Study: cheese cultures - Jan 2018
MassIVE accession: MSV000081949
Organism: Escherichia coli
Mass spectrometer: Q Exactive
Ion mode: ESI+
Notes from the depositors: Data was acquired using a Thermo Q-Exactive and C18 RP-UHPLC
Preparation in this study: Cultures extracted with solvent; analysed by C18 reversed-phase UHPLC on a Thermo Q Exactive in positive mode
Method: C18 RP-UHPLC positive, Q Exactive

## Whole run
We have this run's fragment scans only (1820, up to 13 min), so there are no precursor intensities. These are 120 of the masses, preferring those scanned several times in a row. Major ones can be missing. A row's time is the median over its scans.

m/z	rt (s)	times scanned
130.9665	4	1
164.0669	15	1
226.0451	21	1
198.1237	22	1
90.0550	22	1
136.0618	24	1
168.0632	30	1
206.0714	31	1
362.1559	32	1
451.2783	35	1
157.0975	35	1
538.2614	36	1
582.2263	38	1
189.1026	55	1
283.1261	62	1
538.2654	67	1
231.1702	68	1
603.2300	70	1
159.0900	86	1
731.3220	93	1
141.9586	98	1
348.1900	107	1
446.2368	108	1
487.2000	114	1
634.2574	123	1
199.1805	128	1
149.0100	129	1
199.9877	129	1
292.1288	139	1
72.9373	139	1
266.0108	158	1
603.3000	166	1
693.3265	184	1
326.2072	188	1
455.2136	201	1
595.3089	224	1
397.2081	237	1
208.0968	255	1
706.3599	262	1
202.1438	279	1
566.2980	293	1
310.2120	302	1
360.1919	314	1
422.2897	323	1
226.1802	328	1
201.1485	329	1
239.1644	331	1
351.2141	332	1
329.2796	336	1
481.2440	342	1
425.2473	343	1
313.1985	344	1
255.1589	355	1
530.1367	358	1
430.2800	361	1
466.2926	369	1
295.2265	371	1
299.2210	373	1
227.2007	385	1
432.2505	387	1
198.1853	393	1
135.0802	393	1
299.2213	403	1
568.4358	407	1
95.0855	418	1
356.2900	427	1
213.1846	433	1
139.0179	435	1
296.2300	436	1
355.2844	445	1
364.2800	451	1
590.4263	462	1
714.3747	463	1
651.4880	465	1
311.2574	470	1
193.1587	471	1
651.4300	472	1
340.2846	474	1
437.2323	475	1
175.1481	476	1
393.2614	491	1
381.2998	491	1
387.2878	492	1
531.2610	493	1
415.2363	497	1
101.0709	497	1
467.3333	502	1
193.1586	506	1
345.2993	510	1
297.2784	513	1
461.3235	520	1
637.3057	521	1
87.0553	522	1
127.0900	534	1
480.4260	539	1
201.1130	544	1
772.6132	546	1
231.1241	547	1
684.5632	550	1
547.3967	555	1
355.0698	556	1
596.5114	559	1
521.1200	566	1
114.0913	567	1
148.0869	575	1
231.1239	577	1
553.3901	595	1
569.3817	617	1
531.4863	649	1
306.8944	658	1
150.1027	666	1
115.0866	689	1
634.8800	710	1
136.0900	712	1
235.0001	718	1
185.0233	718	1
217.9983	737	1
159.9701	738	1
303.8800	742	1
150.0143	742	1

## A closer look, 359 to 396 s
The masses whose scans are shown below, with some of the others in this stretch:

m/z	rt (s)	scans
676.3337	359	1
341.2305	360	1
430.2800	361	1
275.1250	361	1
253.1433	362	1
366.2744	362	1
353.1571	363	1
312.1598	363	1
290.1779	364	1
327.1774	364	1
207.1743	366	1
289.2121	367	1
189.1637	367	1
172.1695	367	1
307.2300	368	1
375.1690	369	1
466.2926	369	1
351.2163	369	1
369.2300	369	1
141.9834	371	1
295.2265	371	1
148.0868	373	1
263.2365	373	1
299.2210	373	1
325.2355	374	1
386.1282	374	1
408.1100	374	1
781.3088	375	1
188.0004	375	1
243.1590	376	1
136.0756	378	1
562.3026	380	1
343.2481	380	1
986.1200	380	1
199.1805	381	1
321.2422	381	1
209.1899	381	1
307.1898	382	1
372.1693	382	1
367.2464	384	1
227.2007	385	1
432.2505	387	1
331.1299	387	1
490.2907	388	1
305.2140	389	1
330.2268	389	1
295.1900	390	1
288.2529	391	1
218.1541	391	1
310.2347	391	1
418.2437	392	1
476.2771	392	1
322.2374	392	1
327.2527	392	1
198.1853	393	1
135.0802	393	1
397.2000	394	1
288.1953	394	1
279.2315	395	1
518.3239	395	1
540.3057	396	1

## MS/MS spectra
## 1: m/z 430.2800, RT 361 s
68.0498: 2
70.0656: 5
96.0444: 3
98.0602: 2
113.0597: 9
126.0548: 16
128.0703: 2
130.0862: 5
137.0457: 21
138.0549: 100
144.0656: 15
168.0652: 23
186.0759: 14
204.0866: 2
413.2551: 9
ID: Composition C22H40NO7+; not identified further. (p = 0.99). Likely class: Organooxygen compounds.
Structure candidates for C22H41NO8 [M+H-H2O]+, most likely first: 0.09 CCCCCCCCCCCC(O)CC(=O)OC1C(O)C(CO)OC(O)C1NC(C)=O; 0.91 something else
Peak formulas, by exact mass: 70.0656: C4H8N+; 113.0597: C6H9O2+; 126.0548: C6H8NO2+; 130.0862: C6H12NO2+; 138.0549: C7H8NO2+; 144.0656: C6H10NO3+; 168.0652: C8H10NO3+; 186.0759: C8H12NO4+; 413.2551: C22H37O7+ (loss of NH3)

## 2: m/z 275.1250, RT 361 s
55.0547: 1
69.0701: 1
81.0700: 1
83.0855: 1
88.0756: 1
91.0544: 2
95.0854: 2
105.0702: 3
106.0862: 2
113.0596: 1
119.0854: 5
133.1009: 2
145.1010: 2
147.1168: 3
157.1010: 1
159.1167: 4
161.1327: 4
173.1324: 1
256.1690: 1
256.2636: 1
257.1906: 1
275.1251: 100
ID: Small ions: 173.1324 C13H17+, 161.1327 C12H17+, 159.1167 C12H15+, 147.1168 C11H15+, 145.1010 C11H13+, 133.1009 C10H13+, 119.0854 C9H11+, 113.0596 C6H9O2+, 106.0862 C4H12NO2+, 105.0702 C8H9+, 95.0854 C7H11+, 91.0544 C7H7+, 88.0756 C4H10NO+, 83.0855 C6H11+, 81.0700 C6H9+, 69.0701 C5H9+, 55.0547 C4H7+. Commonly read as 91.0544 (benzyl or tropylium), though other structures fit. No formula scored well. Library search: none.

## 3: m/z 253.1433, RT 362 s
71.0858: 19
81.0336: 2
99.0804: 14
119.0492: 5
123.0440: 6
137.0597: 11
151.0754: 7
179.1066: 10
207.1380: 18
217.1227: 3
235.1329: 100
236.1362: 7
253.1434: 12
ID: Ion C14H21O4+, likely [M+H]+ of C14H20O4; structure open. (p = 0.97).
Peak formulas, by exact mass: 71.0858: C5H11+; 99.0804: C6H11O+; 119.0492: C8H7O+; 123.0440: C7H7O2+; 137.0597: C8H9O2+; 151.0754: C9H11O2+; 179.1066: C11H15O2+ (loss of C3H6O2); 207.1380: C13H19O2+ (loss of CH2O2); 235.1329: C14H19O3+ (loss of H2O); 253.1434: C14H21O4+ (precursor)

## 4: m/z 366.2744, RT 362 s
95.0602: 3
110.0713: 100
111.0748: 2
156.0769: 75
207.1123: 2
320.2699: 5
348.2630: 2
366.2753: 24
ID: Ion C20H36N3O3+, likely [M+H]+ of C20H35N3O3; structure open. (p = 1.00).
Structure candidates for C20H35N3O3 [M+H]+, most likely first: 0.14 C14:0 N-Acyl Histidine, CCCCCCCCCCCCCC(=O)NC(Cc1cnc[nH]1)C(=O)O; 0.86 something else
Peak formulas, by exact mass: 110.0713: C5H8N3+; 156.0769: C6H10N3O2+; 320.2699: C19H34N3O+ (loss of CH2O2); 366.2753: C20H36N3O3+ (precursor)

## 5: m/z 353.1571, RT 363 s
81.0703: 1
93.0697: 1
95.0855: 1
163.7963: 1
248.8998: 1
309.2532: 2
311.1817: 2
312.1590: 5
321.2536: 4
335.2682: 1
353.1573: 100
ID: Small ions: 95.0855 C7H11+, 93.0697 C7H9+, 81.0703 C6H9+. No formula scored well. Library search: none.

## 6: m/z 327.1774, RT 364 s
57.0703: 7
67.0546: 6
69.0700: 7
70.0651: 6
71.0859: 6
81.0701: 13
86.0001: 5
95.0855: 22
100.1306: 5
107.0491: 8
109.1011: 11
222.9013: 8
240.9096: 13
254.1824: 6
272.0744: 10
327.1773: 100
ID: Small ions: 109.1011 C8H13+, 107.0491 C7H7O+, 95.0855 C7H11+, 81.0701 C6H9+, 71.0859 C5H11+, 70.0651 C4H8N+, 69.0700 C5H9+, 67.0546 C5H7+, 57.0703 C4H9+. Commonly read as 70.0651 (proline immonium), though other structures fit. No formula scored well. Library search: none.

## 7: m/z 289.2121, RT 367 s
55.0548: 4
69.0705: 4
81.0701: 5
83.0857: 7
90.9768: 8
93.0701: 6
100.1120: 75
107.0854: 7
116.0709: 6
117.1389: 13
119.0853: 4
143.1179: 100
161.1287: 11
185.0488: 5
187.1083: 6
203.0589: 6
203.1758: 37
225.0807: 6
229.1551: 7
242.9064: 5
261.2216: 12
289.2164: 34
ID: Ion C14H29N2O4+, likely [M+H]+ of C14H28N2O4; structure open. (p = 0.97).
Structure candidates for C14H28N2O4 [M+H]+, most likely first: 0.19 CC(C)OC(=O)NCCCCCCNC(=O)OC(C)C; 0.81 something else
Peak formulas, by exact mass: 69.0705: C5H9+; 81.0701: C6H9+; 83.0857: C6H11+; 93.0701: C7H9+; 100.1120: C6H14N+; 107.0854: C8H11+; 116.0709: C5H10NO2+; 117.1389: C6H17N2+; 143.1179: C7H15N2O+; 161.1287: C7H17N2O2+; 187.1083: C8H15N2O3+; 203.1758: C10H23N2O2+ (loss of C4H6O2); 229.1551: C11H21N2O3+ (loss of C3H8O)

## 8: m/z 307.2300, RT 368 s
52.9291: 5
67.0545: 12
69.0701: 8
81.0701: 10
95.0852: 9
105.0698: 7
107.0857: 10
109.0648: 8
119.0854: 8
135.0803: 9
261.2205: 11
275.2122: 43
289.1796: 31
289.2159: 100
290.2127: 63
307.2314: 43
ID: Small ions: 107.0857 C8H11+, 105.0698 C8H9+, 95.0852 C7H11+, 81.0701 C6H9+, 69.0701 C5H9+, 67.0545 C5H7+. No formula scored well. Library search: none.

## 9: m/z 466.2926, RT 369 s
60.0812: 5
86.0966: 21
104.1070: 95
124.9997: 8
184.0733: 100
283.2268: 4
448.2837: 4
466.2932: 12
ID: lysophosphatidylcholine; LPC 14:1; C22H44NO7P; [M+H]+. Double-bond position and branching are not determined.
Peak formulas, by exact mass: 60.0812: C3H10N+; 86.0966: C5H12N+; 104.1070: C5H14NO+; 124.9997: C2H6O4P+; 184.0733: C5H15NO4P+; 283.2268: C17H31O3+; 448.2837: C22H43NO6P+ (loss of H2O); 466.2932: C22H45NO7P+ (precursor)

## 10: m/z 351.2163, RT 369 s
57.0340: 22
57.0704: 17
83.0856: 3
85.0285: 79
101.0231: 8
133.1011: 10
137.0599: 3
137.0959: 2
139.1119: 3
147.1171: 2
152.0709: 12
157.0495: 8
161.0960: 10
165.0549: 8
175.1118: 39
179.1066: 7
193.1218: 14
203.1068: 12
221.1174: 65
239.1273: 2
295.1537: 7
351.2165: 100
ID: Composition C20H31O5+; not identified further. (p = 0.99).
Peak formulas, by exact mass: 57.0340: C3H5O+; 57.0704: C4H9+; 85.0285: C4H5O2+; 101.0231: C4H5O3+; 133.1011: C10H13+; 157.0495: C7H9O4+; 161.0960: C11H13O+; 165.0549: C9H9O3+; 175.1118: C12H15O+; 179.1066: C11H15O2+; 193.1218: C12H17O2+; 203.1068: C13H15O2+; 221.1174: C13H17O3+; 295.1537: C16H23O5+ (loss of C4H8); 351.2165: C20H31O5+ (precursor)

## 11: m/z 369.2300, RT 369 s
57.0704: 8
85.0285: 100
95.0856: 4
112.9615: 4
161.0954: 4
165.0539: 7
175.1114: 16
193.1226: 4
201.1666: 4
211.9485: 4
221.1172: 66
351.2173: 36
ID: Small ions: 85.0285 C4H5O2+, 57.0704 C4H9+. No formula scored well. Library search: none.

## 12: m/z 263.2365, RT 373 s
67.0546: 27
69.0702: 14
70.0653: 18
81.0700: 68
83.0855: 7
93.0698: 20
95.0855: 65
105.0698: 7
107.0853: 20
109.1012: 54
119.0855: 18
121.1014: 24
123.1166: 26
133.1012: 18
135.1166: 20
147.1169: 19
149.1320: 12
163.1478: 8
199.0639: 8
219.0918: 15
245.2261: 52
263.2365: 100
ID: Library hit: 2,4,6-Tri-tert-butylphenol; C18H30O; [M+H]+; CC(C)(C)c1cc(C(C)(C)C)c(O)c(C(C)(C)C)c1.
Peak formulas, by exact mass: 67.0546: C5H7+; 69.0702: C5H9+; 81.0700: C6H9+; 83.0855: C6H11+; 93.0698: C7H9+; 95.0855: C7H11+; 105.0698: C8H9+; 107.0853: C8H11+; 109.1012: C8H13+; 119.0855: C9H11+; 121.1014: C9H13+; 123.1166: C9H15+; 133.1012: C10H13+; 135.1166: C10H15+; 147.1169: C11H15+; 149.1320: C11H17+; 163.1478: C12H19+; 245.2261: C18H29+ (loss of H2O); 263.2365: C18H31O+ (precursor)

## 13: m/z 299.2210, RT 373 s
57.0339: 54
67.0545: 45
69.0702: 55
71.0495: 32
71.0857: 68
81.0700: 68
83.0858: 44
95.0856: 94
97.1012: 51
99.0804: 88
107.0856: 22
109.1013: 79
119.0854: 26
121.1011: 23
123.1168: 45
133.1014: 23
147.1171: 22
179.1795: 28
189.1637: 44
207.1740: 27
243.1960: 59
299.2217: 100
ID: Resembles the [M+H-H2O]+ spectrum of MG 14:0 (m/z 285.2424); the precursor differs by +O -H2. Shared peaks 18, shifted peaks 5. That gives C17H31O4+. Reads as CH2 oxidized to a carbonyl. The link is tentative.
Peak formulas, by exact mass: 57.0339: C3H5O+; 67.0545: C5H7+; 69.0702: C5H9+; 71.0495: C4H7O+; 71.0857: C5H11+; 81.0700: C6H9+; 83.0858: C6H11+; 95.0856: C7H11+; 97.1012: C7H13+; 99.0804: C6H11O+; 109.1013: C8H13+; 121.1011: C9H13+; 123.1168: C9H15+; 207.1740: C14H23O+ (loss of C3H8O3); 243.1960: C14H27O3+ (loss of C3H4O); 299.2217: C17H31O4+ (precursor)

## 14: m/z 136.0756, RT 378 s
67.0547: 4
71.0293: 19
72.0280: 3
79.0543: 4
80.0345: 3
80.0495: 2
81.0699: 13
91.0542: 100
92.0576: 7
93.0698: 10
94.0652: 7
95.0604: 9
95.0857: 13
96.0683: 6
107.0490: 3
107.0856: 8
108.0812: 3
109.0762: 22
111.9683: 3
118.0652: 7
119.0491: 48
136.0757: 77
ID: Composition C8H10NO+; not identified further. (p = 1.00).
Peak formulas, by exact mass: 81.0699: C6H9+ (loss of C2HNO); 91.0542: C7H7+ (loss of CH3NO); 93.0698: C7H9+ (loss of HNCO); 94.0652: C6H8N+ (loss of C2H2O); 118.0652: C8H8N+ (loss of H2O); 119.0491: C8H7O+ (loss of NH3); 136.0757: C8H10NO+ (precursor)

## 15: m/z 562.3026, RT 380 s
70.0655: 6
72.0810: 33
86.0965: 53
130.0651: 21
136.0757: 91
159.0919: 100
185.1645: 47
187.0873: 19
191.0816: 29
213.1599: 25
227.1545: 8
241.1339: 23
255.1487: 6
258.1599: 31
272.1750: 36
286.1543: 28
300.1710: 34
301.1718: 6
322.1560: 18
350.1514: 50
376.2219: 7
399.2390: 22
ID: Ion C31H40N5O5+, likely [M+H]+ of C31H39N5O5; structure open. (p = 0.99).
Peak formulas, by exact mass: 70.0655: C4H8N+; 72.0810: C4H10N+; 86.0965: C5H12N+; 130.0651: C9H8N+; 136.0757: C8H10NO+; 159.0919: C10H11N2+; 185.1645: C10H21N2O+; 187.0873: C11H11N2O+; 191.0816: C10H11N2O2+; 213.1599: C11H21N2O2+; 227.1545: C15H19N2+; 241.1339: C15H17N2O+; 255.1487: C16H19N2O+; 258.1599: C15H20N3O+; 272.1750: C16H22N3O+; 286.1543: C16H20N3O2+; 300.1710: C17H22N3O2+; 322.1560: C19H20N3O2+; 376.2219: C20H30N3O4+; 399.2390: C22H31N4O3+

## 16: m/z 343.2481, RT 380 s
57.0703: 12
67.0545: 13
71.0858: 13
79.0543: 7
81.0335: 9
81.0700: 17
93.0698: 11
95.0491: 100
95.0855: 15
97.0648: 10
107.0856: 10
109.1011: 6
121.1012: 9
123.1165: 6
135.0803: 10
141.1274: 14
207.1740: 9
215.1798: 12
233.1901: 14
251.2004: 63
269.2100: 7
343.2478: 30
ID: Composition C19H35O5+; not identified further. (p = 0.99).
Peak formulas, by exact mass: 57.0703: C4H9+; 67.0545: C5H7+; 71.0858: C5H11+; 79.0543: C6H7+; 81.0335: C5H5O+; 81.0700: C6H9+; 93.0698: C7H9+; 95.0491: C6H7O+; 95.0855: C7H11+; 97.0648: C6H9O+; 107.0856: C8H11+; 109.1011: C8H13+; 121.1012: C9H13+; 123.1165: C9H15+; 135.0803: C9H11O+; 141.1274: C9H17O+; 207.1740: C14H23O+; 215.1798: C16H23+; 233.1901: C16H25O+; 251.2004: C16H27O2+ (loss of C3H8O3); 269.2100: C16H29O3+ (loss of C3H6O2); 343.2478: C19H35O5+ (precursor)

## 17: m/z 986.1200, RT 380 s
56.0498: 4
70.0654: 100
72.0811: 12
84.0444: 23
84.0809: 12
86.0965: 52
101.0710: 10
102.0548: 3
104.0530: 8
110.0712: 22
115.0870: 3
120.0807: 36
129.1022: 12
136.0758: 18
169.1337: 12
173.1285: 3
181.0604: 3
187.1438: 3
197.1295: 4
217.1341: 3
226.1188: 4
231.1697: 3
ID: Small ions: 169.1337 C9H17N2O+, 136.0758 C8H10NO+, 129.1022 C6H13N2O+, 120.0807 C8H10N+, 110.0712 C5H8N3+, 101.0710 C4H9N2O+, 86.0965 C5H12N+, 84.0809 C5H10N+, 84.0444 C4H6NO+, 72.0811 C4H10N+, 70.0654 C4H8N+. Commonly read as 136.0758 (tyrosine immonium), 120.0807 (phenylalanine immonium), 110.0712 (histidine immonium), though other structures fit. No formula scored well. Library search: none.

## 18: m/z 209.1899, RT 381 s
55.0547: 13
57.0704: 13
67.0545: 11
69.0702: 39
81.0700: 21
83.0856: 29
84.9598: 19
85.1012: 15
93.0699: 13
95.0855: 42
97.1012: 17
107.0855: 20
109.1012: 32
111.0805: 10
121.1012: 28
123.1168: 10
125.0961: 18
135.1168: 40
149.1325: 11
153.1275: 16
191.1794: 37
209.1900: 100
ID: Composition C14H25O+; not identified further. (p = 1.00). Likely class: Fatty Acyls.
Peak formulas, by exact mass: 55.0547: C4H7+; 57.0704: C4H9+; 67.0545: C5H7+; 69.0702: C5H9+; 81.0700: C6H9+; 83.0856: C6H11+; 85.1012: C6H13+; 93.0699: C7H9+; 95.0855: C7H11+; 97.1012: C7H13+; 107.0855: C8H11+; 109.1012: C8H13+; 111.0805: C7H11O+ (loss of C7H14); 121.1012: C9H13+ (loss of C5H12O); 123.1168: C9H15+ (loss of C5H10O); 125.0961: C8H13O+ (loss of C6H12); 135.1168: C10H15+ (loss of C4H10O); 149.1325: C11H17+ (loss of C3H8O); 153.1275: C10H17O+ (loss of C4H8); 191.1794: C14H23+ (loss of H2O); 209.1900: C14H25O+ (precursor)

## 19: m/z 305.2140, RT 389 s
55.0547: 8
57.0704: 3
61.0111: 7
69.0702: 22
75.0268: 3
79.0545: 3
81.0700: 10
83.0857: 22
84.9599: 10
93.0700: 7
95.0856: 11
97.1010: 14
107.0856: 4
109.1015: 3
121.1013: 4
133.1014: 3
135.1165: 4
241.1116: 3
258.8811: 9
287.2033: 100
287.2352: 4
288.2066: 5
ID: Ion C16H33O3S+, likely [M+H]+ of C16H32O3S; structure open. (p = 0.95).
Peak formulas, by exact mass: 55.0547: C4H7+; 61.0111: C2H5S+; 69.0702: C5H9+; 81.0700: C6H9+; 83.0857: C6H11+; 93.0700: C7H9+; 95.0856: C7H11+; 97.1010: C7H13+; 287.2033: C16H31O2S+ (loss of H2O)

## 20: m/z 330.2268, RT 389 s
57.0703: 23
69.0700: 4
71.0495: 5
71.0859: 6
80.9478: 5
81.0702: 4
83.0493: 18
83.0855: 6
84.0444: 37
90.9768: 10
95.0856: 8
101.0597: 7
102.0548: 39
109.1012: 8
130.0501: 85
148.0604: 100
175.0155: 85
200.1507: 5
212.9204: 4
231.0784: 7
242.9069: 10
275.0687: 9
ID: [M+H]+ of C17H31NO5; probably glutamate dodecanoic acid, CCCCCCCCCCCC(=O)NC(CCC(=O)O)C(=O)O or a near isomer. (p = 0.87).
Peak formulas, by exact mass: 57.0703: C4H9+; 69.0700: C5H9+; 71.0495: C4H7O+; 71.0859: C5H11+; 81.0702: C6H9+; 83.0493: C5H7O+; 83.0855: C6H11+; 84.0444: C4H6NO+; 95.0856: C7H11+; 101.0597: C5H9O2+; 102.0548: C4H8NO2+; 109.1012: C8H13+; 130.0501: C5H8NO3+; 148.0604: C5H10NO4+

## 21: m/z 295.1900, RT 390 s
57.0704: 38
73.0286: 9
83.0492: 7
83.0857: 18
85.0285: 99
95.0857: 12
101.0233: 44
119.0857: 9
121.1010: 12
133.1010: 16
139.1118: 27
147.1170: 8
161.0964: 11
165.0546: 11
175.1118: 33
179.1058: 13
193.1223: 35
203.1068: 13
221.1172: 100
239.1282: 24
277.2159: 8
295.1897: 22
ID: Composition C17H27O4+; not identified further. (p = 1.00).
Peak formulas, by exact mass: 57.0704: C4H9+; 73.0286: C3H5O2+; 83.0492: C5H7O+; 83.0857: C6H11+; 85.0285: C4H5O2+; 95.0857: C7H11+; 101.0233: C4H5O3+; 119.0857: C9H11+; 121.1010: C9H13+; 133.1010: C10H13+; 139.1118: C9H15O+; 147.1170: C11H15+; 161.0964: C11H13O+; 165.0546: C9H9O3+; 175.1118: C12H15O+; 179.1058: C11H15O2+; 193.1223: C12H17O2+; 221.1172: C13H17O3+ (loss of C4H10O); 239.1282: C13H19O4+ (loss of C4H8); 295.1897: C17H27O4+ (precursor)

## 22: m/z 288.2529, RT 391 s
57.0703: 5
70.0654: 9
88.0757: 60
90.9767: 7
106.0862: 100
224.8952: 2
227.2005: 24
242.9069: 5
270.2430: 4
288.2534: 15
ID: Neutral formula C16H33NO3 ([M+H]+); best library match Lauryl diethanolamide, SMILES CCCCCCCCCCCC(=O)N(CCO)CCO. Chain isomers are possible.
Peak formulas, by exact mass: 57.0703: C4H9+; 70.0654: C4H8N+; 88.0757: C4H10NO+; 106.0862: C4H12NO2+; 227.2005: C14H27O2+ (loss of C2H7NO); 270.2430: C16H32NO2+ (loss of H2O); 288.2534: C16H34NO3+ (precursor)

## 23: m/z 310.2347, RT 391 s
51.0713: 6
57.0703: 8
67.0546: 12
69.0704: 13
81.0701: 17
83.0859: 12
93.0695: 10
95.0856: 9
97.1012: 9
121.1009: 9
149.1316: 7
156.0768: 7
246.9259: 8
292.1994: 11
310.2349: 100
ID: Comes out with scan 22, and together they fit one molecule, C16H33NO3, as [M+H]+ there and [M+Na]+ here. Lauryl diethanolamide, CCCCCCCCCCCC(=O)N(CCO)CCO or a close isomer (C16H33NO3, [M+Na]+). This ion alone may not settle the call. (p = 0.92).
Peak formulas, by exact mass: 57.0703: C4H9+; 67.0546: C5H7+; 69.0704: C5H9+; 81.0701: C6H9+; 83.0859: C6H11+; 93.0695: C7H9+; 95.0856: C7H11+; 97.1012: C7H13+; 121.1009: C9H13+; 149.1316: C11H17+; 310.2349: C16H33NNaO3+ (precursor)

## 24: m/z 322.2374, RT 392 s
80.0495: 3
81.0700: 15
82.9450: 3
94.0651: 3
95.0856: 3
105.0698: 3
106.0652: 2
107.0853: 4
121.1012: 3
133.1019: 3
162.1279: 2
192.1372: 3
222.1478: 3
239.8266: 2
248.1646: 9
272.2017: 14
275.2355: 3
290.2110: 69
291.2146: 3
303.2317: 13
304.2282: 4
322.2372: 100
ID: Tentative composition C19H32NO3+. (p = 0.76).
Peak formulas, by exact mass: 81.0700: C6H9+; 94.0651: C6H8N+; 107.0853: C8H11+; 121.1012: C9H13+; 248.1646: C15H22NO2+ (loss of C4H10O); 272.2017: C18H26NO+; 290.2110: C18H28NO2+ (loss of CH4O); 304.2282: C19H30NO2+ (loss of H2O); 322.2372: C19H32NO3+ (precursor)

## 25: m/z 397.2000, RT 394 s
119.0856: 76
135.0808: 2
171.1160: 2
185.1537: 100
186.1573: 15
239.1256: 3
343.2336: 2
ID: Tentative composition C24H29O5+. (p = 0.74).
Structure candidates for C24H30O6 [M+H-H2O]+, most likely first: 0.10 Austinoneol, C=C1C2(C)CC3=C(C)C4(C=CC(=O)OC4(C)C)CCC3(C)C1(C(=O)OC)C(=O)C2O; 0.90 something else
Peak formulas, by exact mass: 119.0856: C9H11+; 185.1537: C11H21O2+

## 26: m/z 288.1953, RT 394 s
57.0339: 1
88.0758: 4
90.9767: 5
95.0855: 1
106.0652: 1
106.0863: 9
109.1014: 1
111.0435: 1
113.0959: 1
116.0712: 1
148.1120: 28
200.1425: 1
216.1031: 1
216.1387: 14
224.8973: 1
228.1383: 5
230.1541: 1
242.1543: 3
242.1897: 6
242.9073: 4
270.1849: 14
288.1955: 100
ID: Composition C18H26NO2+; not identified further. (p = 0.99).
Peak formulas, by exact mass: 57.0339: C3H5O+; 88.0758: C4H10NO+; 95.0855: C7H11+; 106.0652: C7H8N+; 106.0863: C4H12NO2+; 111.0435: C6H7O2+; 113.0959: C7H13O+; 148.1120: C10H14N+; 200.1425: C14H18N+ (loss of C4H8O2); 216.1387: C14H18NO+ (loss of C4H8O); 228.1383: C15H18NO+ (loss of C3H8O); 230.1541: C15H20NO+ (loss of C3H6O); 242.1543: C16H20NO+ (loss of C2H6O); 242.1897: C17H24N+ (loss of CH2O2); 270.1849: C18H24NO+ (loss of H2O); 288.1955: C18H26NO2+ (precursor)

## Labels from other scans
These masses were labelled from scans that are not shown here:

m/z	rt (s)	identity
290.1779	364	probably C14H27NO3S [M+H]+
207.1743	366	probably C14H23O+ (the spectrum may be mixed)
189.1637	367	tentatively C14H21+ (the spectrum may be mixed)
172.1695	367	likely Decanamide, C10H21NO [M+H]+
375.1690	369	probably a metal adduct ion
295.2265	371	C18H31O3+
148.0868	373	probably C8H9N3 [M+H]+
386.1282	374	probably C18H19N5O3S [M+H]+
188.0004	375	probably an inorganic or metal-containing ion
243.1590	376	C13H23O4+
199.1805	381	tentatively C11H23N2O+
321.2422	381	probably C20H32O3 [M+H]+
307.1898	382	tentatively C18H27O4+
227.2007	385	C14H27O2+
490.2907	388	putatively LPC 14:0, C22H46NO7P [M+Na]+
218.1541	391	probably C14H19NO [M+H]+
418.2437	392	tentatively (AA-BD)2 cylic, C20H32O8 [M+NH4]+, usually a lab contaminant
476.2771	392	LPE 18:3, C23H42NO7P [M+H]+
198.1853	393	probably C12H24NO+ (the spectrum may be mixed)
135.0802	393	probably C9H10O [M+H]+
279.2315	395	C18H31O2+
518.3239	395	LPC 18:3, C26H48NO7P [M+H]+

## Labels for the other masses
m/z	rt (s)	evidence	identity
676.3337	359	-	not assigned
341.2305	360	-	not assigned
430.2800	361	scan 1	C22H40NO7+
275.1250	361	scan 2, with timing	probably [M+Na]+ of the molecule that gives 253.1433 (C14H20O4)
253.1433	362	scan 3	probably C14H20O4 [M+H]+
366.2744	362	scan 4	probably C20H35N3O3 [M+H]+
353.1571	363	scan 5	not assigned
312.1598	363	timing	probably [M+Na]+ of the molecule that gives 290.1779 (C14H27NO3S)
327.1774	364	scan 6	not assigned
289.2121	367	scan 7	probably C14H28N2O4 [M+H]+
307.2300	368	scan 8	not assigned
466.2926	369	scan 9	LPC 14:1, C22H44NO7P [M+H]+
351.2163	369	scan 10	C20H31O5+
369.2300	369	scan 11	not assigned
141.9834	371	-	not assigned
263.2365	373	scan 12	putatively 2,4,6-Tri-tert-butylphenol, C18H30O [M+H]+, usually a lab contaminant
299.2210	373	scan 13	C17H31O4+
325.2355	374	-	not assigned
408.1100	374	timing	probably [M+Na]+ of the molecule that gives 386.1282 (C18H19N5O3S)
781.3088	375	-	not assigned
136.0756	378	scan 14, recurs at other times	C8H10NO+ (perhaps background, or a peak's tail)
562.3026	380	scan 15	probably C31H39N5O5 [M+H]+
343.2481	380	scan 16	C19H35O5+
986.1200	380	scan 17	not assigned
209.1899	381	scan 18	C14H25O+
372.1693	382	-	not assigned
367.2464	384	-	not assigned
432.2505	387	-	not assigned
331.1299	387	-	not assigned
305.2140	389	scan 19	probably C16H32O3S [M+H]+
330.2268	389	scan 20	likely glutamate dodecanoic acid or an isomer, C17H31NO5 [M+H]+
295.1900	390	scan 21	C17H27O4+
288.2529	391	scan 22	putatively Lauryl diethanolamide or an isomer, C16H33NO3 [M+H]+, usually a lab contaminant
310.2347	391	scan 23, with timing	probably [M+Na]+ of the molecule that gives 288.2529 (putatively Lauryl diethanolamide or an isomer), usually a lab contaminant
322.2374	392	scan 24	tentatively C19H32NO3+
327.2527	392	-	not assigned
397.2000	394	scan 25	tentatively C24H29O5+
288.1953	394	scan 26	C18H26NO2+
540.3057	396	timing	probably [M+Na]+ of the molecule that gives 518.3239 (LPC 18:3)

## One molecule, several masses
- At 362 s, 2 masses probably come from one molecule, C14H20O4: 253.1433 [M+H]+ and 275.1250 [M+Na]+.
- At 364 s, 2 masses probably come from one molecule, C14H27NO3S: 290.1779 [M+H]+ and 312.1598 [M+Na]+.
- At 374 s, 2 masses probably come from one molecule, C18H19N5O3S: 386.1282 [M+H]+ and 408.1100 [M+Na]+.
- At 391 s, 2 masses probably come from one molecule, putatively Lauryl diethanolamide or an isomer (C16H33NO3), usually a lab contaminant: 288.2529 [M+H]+ and 310.2347 [M+Na]+.
- At 395 s, 2 masses probably come from one molecule, LPC 18:3 (C26H48NO7P): 518.3239 [M+H]+ and 540.3057 [M+Na]+.